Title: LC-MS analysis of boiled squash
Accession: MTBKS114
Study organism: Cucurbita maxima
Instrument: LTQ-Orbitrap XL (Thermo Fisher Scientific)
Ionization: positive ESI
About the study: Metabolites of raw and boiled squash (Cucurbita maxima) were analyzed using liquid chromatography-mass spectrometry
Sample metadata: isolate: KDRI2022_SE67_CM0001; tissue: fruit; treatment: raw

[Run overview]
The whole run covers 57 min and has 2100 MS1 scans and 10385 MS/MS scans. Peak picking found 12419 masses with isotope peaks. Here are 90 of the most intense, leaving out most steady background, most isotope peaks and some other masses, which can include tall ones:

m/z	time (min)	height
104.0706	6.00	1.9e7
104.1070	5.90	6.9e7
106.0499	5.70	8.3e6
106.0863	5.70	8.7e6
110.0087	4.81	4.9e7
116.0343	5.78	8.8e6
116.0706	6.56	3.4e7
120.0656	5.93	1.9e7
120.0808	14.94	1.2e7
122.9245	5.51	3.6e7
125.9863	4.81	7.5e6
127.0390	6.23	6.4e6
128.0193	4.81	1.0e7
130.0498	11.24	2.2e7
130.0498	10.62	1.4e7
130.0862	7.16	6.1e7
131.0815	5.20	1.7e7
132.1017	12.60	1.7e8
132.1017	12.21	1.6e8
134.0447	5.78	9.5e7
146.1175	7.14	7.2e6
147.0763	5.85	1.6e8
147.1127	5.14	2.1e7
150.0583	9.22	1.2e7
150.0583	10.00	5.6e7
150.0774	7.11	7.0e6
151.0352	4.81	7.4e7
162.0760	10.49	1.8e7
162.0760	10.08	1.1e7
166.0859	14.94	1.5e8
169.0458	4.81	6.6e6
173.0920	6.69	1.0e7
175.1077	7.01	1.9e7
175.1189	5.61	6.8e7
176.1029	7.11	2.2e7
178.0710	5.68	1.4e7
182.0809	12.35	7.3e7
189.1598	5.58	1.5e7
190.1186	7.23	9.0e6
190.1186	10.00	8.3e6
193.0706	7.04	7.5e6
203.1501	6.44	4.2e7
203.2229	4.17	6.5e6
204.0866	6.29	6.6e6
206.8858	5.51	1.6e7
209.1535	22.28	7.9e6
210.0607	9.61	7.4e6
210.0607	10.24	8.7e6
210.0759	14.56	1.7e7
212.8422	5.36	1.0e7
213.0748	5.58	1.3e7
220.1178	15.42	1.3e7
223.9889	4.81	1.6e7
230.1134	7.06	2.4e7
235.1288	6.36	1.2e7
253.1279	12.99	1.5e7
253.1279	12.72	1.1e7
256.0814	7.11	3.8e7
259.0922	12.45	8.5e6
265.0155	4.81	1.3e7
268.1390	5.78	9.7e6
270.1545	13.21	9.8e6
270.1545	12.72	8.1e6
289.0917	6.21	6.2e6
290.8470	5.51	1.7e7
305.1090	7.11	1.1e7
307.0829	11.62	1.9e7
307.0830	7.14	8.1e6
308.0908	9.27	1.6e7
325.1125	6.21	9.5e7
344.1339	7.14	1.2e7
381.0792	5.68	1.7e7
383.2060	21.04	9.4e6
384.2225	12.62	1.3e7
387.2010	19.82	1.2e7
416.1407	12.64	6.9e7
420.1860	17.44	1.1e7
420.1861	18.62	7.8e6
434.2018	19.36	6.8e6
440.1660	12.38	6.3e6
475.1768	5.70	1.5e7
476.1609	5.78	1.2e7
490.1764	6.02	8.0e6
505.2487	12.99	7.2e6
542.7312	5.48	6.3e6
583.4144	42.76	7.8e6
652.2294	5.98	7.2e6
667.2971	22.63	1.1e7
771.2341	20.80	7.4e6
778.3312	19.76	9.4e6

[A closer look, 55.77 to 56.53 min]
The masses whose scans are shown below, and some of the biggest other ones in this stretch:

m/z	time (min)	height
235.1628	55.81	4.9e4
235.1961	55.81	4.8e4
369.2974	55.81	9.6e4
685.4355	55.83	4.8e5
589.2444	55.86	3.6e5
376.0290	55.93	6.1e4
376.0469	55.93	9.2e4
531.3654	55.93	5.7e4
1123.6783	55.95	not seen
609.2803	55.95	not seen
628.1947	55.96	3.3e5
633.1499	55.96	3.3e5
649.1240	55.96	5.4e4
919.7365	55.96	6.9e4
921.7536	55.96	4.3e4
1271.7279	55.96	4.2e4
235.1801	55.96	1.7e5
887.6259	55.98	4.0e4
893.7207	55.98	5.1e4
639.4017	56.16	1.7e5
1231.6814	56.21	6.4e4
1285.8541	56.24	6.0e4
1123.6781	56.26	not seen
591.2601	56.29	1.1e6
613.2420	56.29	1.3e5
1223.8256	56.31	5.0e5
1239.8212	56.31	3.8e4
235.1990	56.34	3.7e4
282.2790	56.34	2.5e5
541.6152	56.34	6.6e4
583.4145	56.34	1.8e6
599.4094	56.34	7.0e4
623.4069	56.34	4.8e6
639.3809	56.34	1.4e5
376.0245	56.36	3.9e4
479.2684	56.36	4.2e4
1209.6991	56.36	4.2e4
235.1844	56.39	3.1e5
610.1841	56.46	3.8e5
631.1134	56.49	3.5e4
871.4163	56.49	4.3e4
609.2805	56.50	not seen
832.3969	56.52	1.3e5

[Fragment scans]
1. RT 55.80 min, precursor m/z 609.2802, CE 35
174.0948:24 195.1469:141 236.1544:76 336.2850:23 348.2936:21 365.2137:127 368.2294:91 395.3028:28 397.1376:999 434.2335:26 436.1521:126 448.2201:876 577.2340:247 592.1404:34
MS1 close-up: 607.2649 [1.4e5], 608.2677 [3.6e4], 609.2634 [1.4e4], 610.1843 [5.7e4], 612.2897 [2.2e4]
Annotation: Tentatively Reserpine, COC(=O)C1C2CC3c4[nH]c5cc(OC)ccc5c4CCN3CC2CC(OC(=O)c2cc(OC)c(OC)c(OC)c2)C1OC (C33H40N2O9, [M+H]+). This scan alone may not settle the call.
Peak assignments:
397.1376: C21H21N2O6+
Ranked candidates for C33H40N2O9 [M+H]+:
Reserpine, COC(=O)C1C2CC3c4[nH]c5cc(OC)ccc5c4CCN3CC2CC(OC(=O)c2cc(OC)c(OC)c(OC)c2)C1OC 0.56
Methoserpidine, COC(=O)C1C2CC3c4[nH]c5ccc(OC)cc5c4CCN3CC2CC(OC(=O)c2cc(OC)c(OC)c(OC)c2)C1OC 0.09
not listed 0.35

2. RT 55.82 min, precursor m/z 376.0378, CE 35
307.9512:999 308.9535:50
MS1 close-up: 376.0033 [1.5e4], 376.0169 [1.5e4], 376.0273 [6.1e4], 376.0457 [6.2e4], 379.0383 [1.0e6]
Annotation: Likely inorganic or metal-containing ion.

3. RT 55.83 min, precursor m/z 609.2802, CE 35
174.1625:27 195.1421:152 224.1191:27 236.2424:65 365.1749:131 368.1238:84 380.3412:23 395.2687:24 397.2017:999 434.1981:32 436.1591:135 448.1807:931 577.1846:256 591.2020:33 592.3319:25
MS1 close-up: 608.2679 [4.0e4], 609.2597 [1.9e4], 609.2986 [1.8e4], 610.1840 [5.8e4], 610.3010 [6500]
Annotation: Tentatively Reserpine, COC(=O)C1C2CC3c4[nH]c5cc(OC)ccc5c4CCN3CC2CC(OC(=O)c2cc(OC)c(OC)c(OC)c2)C1OC (C33H40N2O9, [M+H]+). This scan alone may not settle the call.
Peak assignments:
436.1591: C21H26NO9+ (C12H15N lost)
397.2017: C24H29O5+
365.1749: C23H25O4+
Ranked candidates for C33H40N2O9 [M+H]+:
Reserpine, COC(=O)C1C2CC3c4[nH]c5cc(OC)ccc5c4CCN3CC2CC(OC(=O)c2cc(OC)c(OC)c(OC)c2)C1OC 0.50
Methoserpidine, COC(=O)C1C2CC3c4[nH]c5ccc(OC)cc5c4CCN3CC2CC(OC(=O)c2cc(OC)c(OC)c(OC)c2)C1OC 0.09
not listed 0.41

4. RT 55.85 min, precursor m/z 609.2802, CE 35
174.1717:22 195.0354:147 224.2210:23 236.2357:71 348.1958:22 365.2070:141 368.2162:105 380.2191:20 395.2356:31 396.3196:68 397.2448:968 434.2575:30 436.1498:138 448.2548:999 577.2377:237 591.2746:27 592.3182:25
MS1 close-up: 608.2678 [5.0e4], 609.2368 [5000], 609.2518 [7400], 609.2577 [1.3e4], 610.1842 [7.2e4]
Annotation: Tentative composition C33H41N2O9+. This scan alone may not settle the call.

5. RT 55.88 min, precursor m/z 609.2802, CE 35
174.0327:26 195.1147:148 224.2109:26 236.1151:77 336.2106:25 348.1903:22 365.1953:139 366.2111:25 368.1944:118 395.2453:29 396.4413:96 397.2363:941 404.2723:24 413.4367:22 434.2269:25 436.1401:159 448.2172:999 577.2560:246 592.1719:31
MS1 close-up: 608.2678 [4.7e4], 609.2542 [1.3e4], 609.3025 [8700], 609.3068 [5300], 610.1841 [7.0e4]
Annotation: Tentatively Reserpine, COC(=O)C1C2CC3c4[nH]c5cc(OC)ccc5c4CCN3CC2CC(OC(=O)c2cc(OC)c(OC)c(OC)c2)C1OC (C33H40N2O9, [M+H]+). This scan alone may not settle the call.
Peak assignments:
577.2560: C32H37N2O8+ (CH4O lost)
436.1401: C24H22NO7+ (C9H19NO2 lost)
195.1147: C10H15N2O2+
Ranked candidates for C33H40N2O9 [M+H]+:
Reserpine, COC(=O)C1C2CC3c4[nH]c5cc(OC)ccc5c4CCN3CC2CC(OC(=O)c2cc(OC)c(OC)c(OC)c2)C1OC 0.58
Methoserpidine, COC(=O)C1C2CC3c4[nH]c5ccc(OC)cc5c4CCN3CC2CC(OC(=O)c2cc(OC)c(OC)c(OC)c2)C1OC 0.05
not listed 0.37

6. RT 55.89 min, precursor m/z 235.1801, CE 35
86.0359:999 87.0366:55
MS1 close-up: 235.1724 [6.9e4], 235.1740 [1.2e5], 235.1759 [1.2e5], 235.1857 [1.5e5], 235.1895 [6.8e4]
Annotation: Tentative composition C14H23N2O+. Some main peaks are unassigned, so the spectrum may be mixed.

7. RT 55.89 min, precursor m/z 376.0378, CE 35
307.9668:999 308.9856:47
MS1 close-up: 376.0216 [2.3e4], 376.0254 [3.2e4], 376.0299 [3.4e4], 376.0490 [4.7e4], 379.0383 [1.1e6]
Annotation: Likely inorganic or metal-containing ion. This scan alone may not settle the call.

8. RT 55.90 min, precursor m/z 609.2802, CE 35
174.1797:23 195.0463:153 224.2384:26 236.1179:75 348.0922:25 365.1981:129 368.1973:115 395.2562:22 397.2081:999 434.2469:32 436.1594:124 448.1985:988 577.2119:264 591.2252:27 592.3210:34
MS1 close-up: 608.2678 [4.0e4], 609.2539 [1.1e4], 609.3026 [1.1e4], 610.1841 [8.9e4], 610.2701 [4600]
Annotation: Tentatively Reserpine, COC(=O)C1C2CC3c4[nH]c5cc(OC)ccc5c4CCN3CC2CC(OC(=O)c2cc(OC)c(OC)c(OC)c2)C1OC (C33H40N2O9, [M+H]+).
Peak assignments:
448.1985: C23H30NO8+ (C10H11NO lost)
436.1594: C21H26NO9+ (C12H15N lost)
Ranked candidates for C33H40N2O9 [M+H]+:
Reserpine, COC(=O)C1C2CC3c4[nH]c5cc(OC)ccc5c4CCN3CC2CC(OC(=O)c2cc(OC)c(OC)c(OC)c2)C1OC 0.56
not listed 0.44

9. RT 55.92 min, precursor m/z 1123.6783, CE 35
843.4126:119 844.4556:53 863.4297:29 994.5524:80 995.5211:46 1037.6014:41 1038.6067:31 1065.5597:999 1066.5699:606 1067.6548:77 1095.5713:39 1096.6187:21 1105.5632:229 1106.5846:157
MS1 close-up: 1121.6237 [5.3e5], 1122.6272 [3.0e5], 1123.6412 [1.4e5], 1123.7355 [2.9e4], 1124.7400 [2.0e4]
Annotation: Tentative composition C60H92N8NaO11+. This scan alone may not settle the call. Some main peaks are unassigned, so the spectrum may be mixed.

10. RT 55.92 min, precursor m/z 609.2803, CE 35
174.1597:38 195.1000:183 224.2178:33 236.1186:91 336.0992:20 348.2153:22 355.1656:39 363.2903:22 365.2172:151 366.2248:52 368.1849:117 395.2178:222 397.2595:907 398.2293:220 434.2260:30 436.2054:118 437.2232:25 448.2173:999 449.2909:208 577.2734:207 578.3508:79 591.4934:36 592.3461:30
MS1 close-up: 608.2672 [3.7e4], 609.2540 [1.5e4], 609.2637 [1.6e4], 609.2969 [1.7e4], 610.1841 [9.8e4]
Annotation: Tentatively Reserpine, COC(=O)C1C2CC3c4[nH]c5cc(OC)ccc5c4CCN3CC2CC(OC(=O)c2cc(OC)c(OC)c(OC)c2)C1OC (C33H40N2O9, [M+H]+). This scan alone may not settle the call.
Peak assignments:
368.1849: C22H26NO4+
365.2172: C17H33O8+
195.1000: C11H15O3+
Ranked candidates for C33H40N2O9 [M+H]+:
Reserpine, COC(=O)C1C2CC3c4[nH]c5cc(OC)ccc5c4CCN3CC2CC(OC(=O)c2cc(OC)c(OC)c(OC)c2)C1OC 0.57
Methoserpidine, COC(=O)C1C2CC3c4[nH]c5ccc(OC)cc5c4CCN3CC2CC(OC(=O)c2cc(OC)c(OC)c(OC)c2)C1OC 0.05
not listed 0.38

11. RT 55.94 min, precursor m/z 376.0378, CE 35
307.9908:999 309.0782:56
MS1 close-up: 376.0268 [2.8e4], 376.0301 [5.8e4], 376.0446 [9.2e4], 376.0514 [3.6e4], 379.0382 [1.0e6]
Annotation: Likely inorganic or metal-containing ion. This scan alone may not settle the call.

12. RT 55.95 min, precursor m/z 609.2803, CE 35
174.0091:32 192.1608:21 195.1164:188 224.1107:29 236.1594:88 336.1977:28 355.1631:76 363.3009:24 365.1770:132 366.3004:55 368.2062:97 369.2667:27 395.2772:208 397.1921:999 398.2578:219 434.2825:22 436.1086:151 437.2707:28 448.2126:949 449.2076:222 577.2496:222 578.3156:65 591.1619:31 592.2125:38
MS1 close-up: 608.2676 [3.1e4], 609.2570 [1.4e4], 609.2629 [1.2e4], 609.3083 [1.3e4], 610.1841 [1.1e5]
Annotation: Tentatively Methoserpidine, COC(=O)C1C2CC3c4[nH]c5ccc(OC)cc5c4CCN3CC2CC(OC(=O)c2cc(OC)c(OC)c(OC)c2)C1OC or a related isomer (C33H40N2O9, [M+H]+). This scan alone may not settle the call.
Peak assignments:
577.2496: C32H37N2O8+ (CH4O lost)
448.2126: C27H30NO5+ (C6H11NO4 lost)
368.2062: C19H30NO6+
355.1631: C20H23N2O4+
195.1164: C15H15+

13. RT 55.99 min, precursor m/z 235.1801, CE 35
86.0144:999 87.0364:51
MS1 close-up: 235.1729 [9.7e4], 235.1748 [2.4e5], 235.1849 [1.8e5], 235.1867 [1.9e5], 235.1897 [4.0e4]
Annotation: Tentative composition C14H23N2O+.

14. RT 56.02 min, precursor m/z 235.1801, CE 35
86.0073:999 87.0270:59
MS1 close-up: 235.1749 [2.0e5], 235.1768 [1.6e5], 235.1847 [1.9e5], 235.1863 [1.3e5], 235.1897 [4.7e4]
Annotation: Tentative composition C14H23N2O+. Some main peaks are unassigned, so the spectrum may be mixed.

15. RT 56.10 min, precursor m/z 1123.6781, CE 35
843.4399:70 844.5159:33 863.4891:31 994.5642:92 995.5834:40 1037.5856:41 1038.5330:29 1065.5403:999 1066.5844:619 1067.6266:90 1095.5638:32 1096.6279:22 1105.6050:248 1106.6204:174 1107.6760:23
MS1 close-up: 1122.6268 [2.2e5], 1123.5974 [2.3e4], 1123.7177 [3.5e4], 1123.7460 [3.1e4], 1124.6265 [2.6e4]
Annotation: Tentative composition C60H92N8NaO11+. This scan alone may not settle the call. Some main peaks are unassigned, so the spectrum may be mixed.

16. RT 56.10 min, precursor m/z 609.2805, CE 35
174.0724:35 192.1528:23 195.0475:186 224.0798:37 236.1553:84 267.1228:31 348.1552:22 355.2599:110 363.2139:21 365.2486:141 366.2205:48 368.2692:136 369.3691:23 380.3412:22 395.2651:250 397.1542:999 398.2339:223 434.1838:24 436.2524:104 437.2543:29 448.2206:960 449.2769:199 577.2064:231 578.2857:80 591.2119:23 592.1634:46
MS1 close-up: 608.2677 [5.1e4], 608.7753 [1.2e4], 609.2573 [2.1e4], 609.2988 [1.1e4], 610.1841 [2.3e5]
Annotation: Tentatively Reserpine, COC(=O)C1C2CC3c4[nH]c5cc(OC)ccc5c4CCN3CC2CC(OC(=O)c2cc(OC)c(OC)c(OC)c2)C1OC (C33H40N2O9, [M+H]+). This scan alone may not settle the call.
Peak assignments:
398.2339: C24H32NO4+
366.2205: C27H28N+
365.2486: C25H33O2+
Ranked candidates for C33H40N2O9 [M+H]+:
Reserpine, COC(=O)C1C2CC3c4[nH]c5cc(OC)ccc5c4CCN3CC2CC(OC(=O)c2cc(OC)c(OC)c(OC)c2)C1OC 0.58
Methoserpidine, COC(=O)C1C2CC3c4[nH]c5ccc(OC)cc5c4CCN3CC2CC(OC(=O)c2cc(OC)c(OC)c(OC)c2)C1OC 0.05
not listed 0.37

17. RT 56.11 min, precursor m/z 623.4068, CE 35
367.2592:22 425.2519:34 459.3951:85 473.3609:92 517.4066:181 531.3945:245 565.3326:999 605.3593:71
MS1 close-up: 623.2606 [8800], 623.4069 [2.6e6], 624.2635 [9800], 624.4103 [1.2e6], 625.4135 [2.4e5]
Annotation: Likely formula C40H56O4 ([M+Na]+, ion C40H56NaO4+). Class: Prenol lipids. This scan alone may not settle the call.
Peak assignments:
565.3326: C36H46NaO4+ (C4H10 lost)
Ranked candidates for C40H56O4 [M+Na]+:
9'-cis-neoxanthin, CC(C=C=C1C(C)(C)CC(O)CC1(C)O)=CC=CC(C)=CC=CC=C(C)C=CC=C(C)C=CC12OC1(C)CC(O)CC2(C)C 0.10
CC(=O)CC(O)CC(C)=C(C)CC(=O)C(C)=CC=CC(C)=CC=CC=C(C)C=CC=C(C)C=CC1=C(C)CC(O)CC1(C)C (in silico) 0.04
capsorubin, CC(C=CC=C(C)C=CC(=O)C1(C)CC(O)CC1(C)C)=CC=CC=C(C)C=CC=C(C)C=CC(=O)C1(C)CC(O)CC1(C)C 0.03
not listed 0.83

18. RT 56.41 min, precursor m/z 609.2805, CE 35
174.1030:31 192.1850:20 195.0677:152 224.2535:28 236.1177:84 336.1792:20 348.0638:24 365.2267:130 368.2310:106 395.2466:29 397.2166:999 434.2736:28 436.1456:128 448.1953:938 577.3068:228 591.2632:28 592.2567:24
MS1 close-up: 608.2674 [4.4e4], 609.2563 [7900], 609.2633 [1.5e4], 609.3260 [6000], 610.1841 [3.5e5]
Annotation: [M+H]+ of C33H40N2O9: Reserpine, COC(=O)C1C2CC3c4[nH]c5cc(OC)ccc5c4CCN3CC2CC(OC(=O)c2cc(OC)c(OC)c(OC)c2)C1OC. Class: Corynanthean-type alkaloids.
Peak assignments:
448.1953: C23H30NO8+ (C10H11NO lost)
Ranked candidates for C33H40N2O9 [M+H]+:
Reserpine, COC(=O)C1C2CC3c4[nH]c5cc(OC)ccc5c4CCN3CC2CC(OC(=O)c2cc(OC)c(OC)c(OC)c2)C1OC 0.91
Methoserpidine, COC(=O)C1C2CC3c4[nH]c5ccc(OC)cc5c4CCN3CC2CC(OC(=O)c2cc(OC)c(OC)c(OC)c2)C1OC 0.03
not listed 0.06

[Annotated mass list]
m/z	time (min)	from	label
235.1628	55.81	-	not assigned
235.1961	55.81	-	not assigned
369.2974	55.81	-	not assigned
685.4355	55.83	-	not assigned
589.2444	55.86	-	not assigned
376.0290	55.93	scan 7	probably an inorganic or metal-containing ion
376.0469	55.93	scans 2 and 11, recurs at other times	probably an inorganic or metal-containing ion (perhaps background, or a peak's tail)
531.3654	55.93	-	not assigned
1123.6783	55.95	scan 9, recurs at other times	tentatively C60H92N8NaO11+ (the spectrum may be mixed) (not in the survey scan, so doubtful) (perhaps background, or a peak's tail)
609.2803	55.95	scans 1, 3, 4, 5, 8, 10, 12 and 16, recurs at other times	tentatively Reserpine, C33H40N2O9 [M+H]+, often an added standard (not in the survey scan, so doubtful) (perhaps background, or a peak's tail)
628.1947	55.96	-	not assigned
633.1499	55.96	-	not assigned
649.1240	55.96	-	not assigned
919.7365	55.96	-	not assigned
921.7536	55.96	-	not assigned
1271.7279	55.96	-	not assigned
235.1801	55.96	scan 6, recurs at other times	tentatively C14H23N2O+ (the spectrum may be mixed) (perhaps background, or a peak's tail)
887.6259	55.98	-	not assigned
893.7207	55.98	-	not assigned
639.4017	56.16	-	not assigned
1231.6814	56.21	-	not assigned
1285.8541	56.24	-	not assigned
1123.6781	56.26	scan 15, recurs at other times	tentatively C60H92N8NaO11+ (the spectrum may be mixed) (not in the survey scan, so doubtful) (perhaps background, or a peak's tail)
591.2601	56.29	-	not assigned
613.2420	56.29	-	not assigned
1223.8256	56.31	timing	probably [2M+Na]+ of the molecule that gives 623.4069 (C40H56O4)
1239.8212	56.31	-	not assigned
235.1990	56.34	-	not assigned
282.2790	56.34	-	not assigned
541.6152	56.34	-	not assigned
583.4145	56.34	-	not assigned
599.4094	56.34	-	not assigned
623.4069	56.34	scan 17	probably C40H56O4 [M+Na]+
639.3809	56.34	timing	probably [M+K]+ of the molecule that gives 623.4069 (C40H56O4)
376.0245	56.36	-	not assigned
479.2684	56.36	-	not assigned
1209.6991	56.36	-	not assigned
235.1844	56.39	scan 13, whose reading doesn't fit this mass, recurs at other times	not assigned (perhaps background, or a peak's tail)
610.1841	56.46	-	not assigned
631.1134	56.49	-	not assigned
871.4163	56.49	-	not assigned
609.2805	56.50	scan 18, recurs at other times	Reserpine, C33H40N2O9 [M+H]+, often an added standard (not in the survey scan, so doubtful) (perhaps background, or a peak's tail)
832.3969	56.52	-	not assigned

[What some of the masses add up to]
- At 56.34 min, 3 masses probably come from one molecule, C40H56O4: 623.4069 [M+Na]+, 639.3809 [M+K]+ and 1223.8256 [2M+Na]+.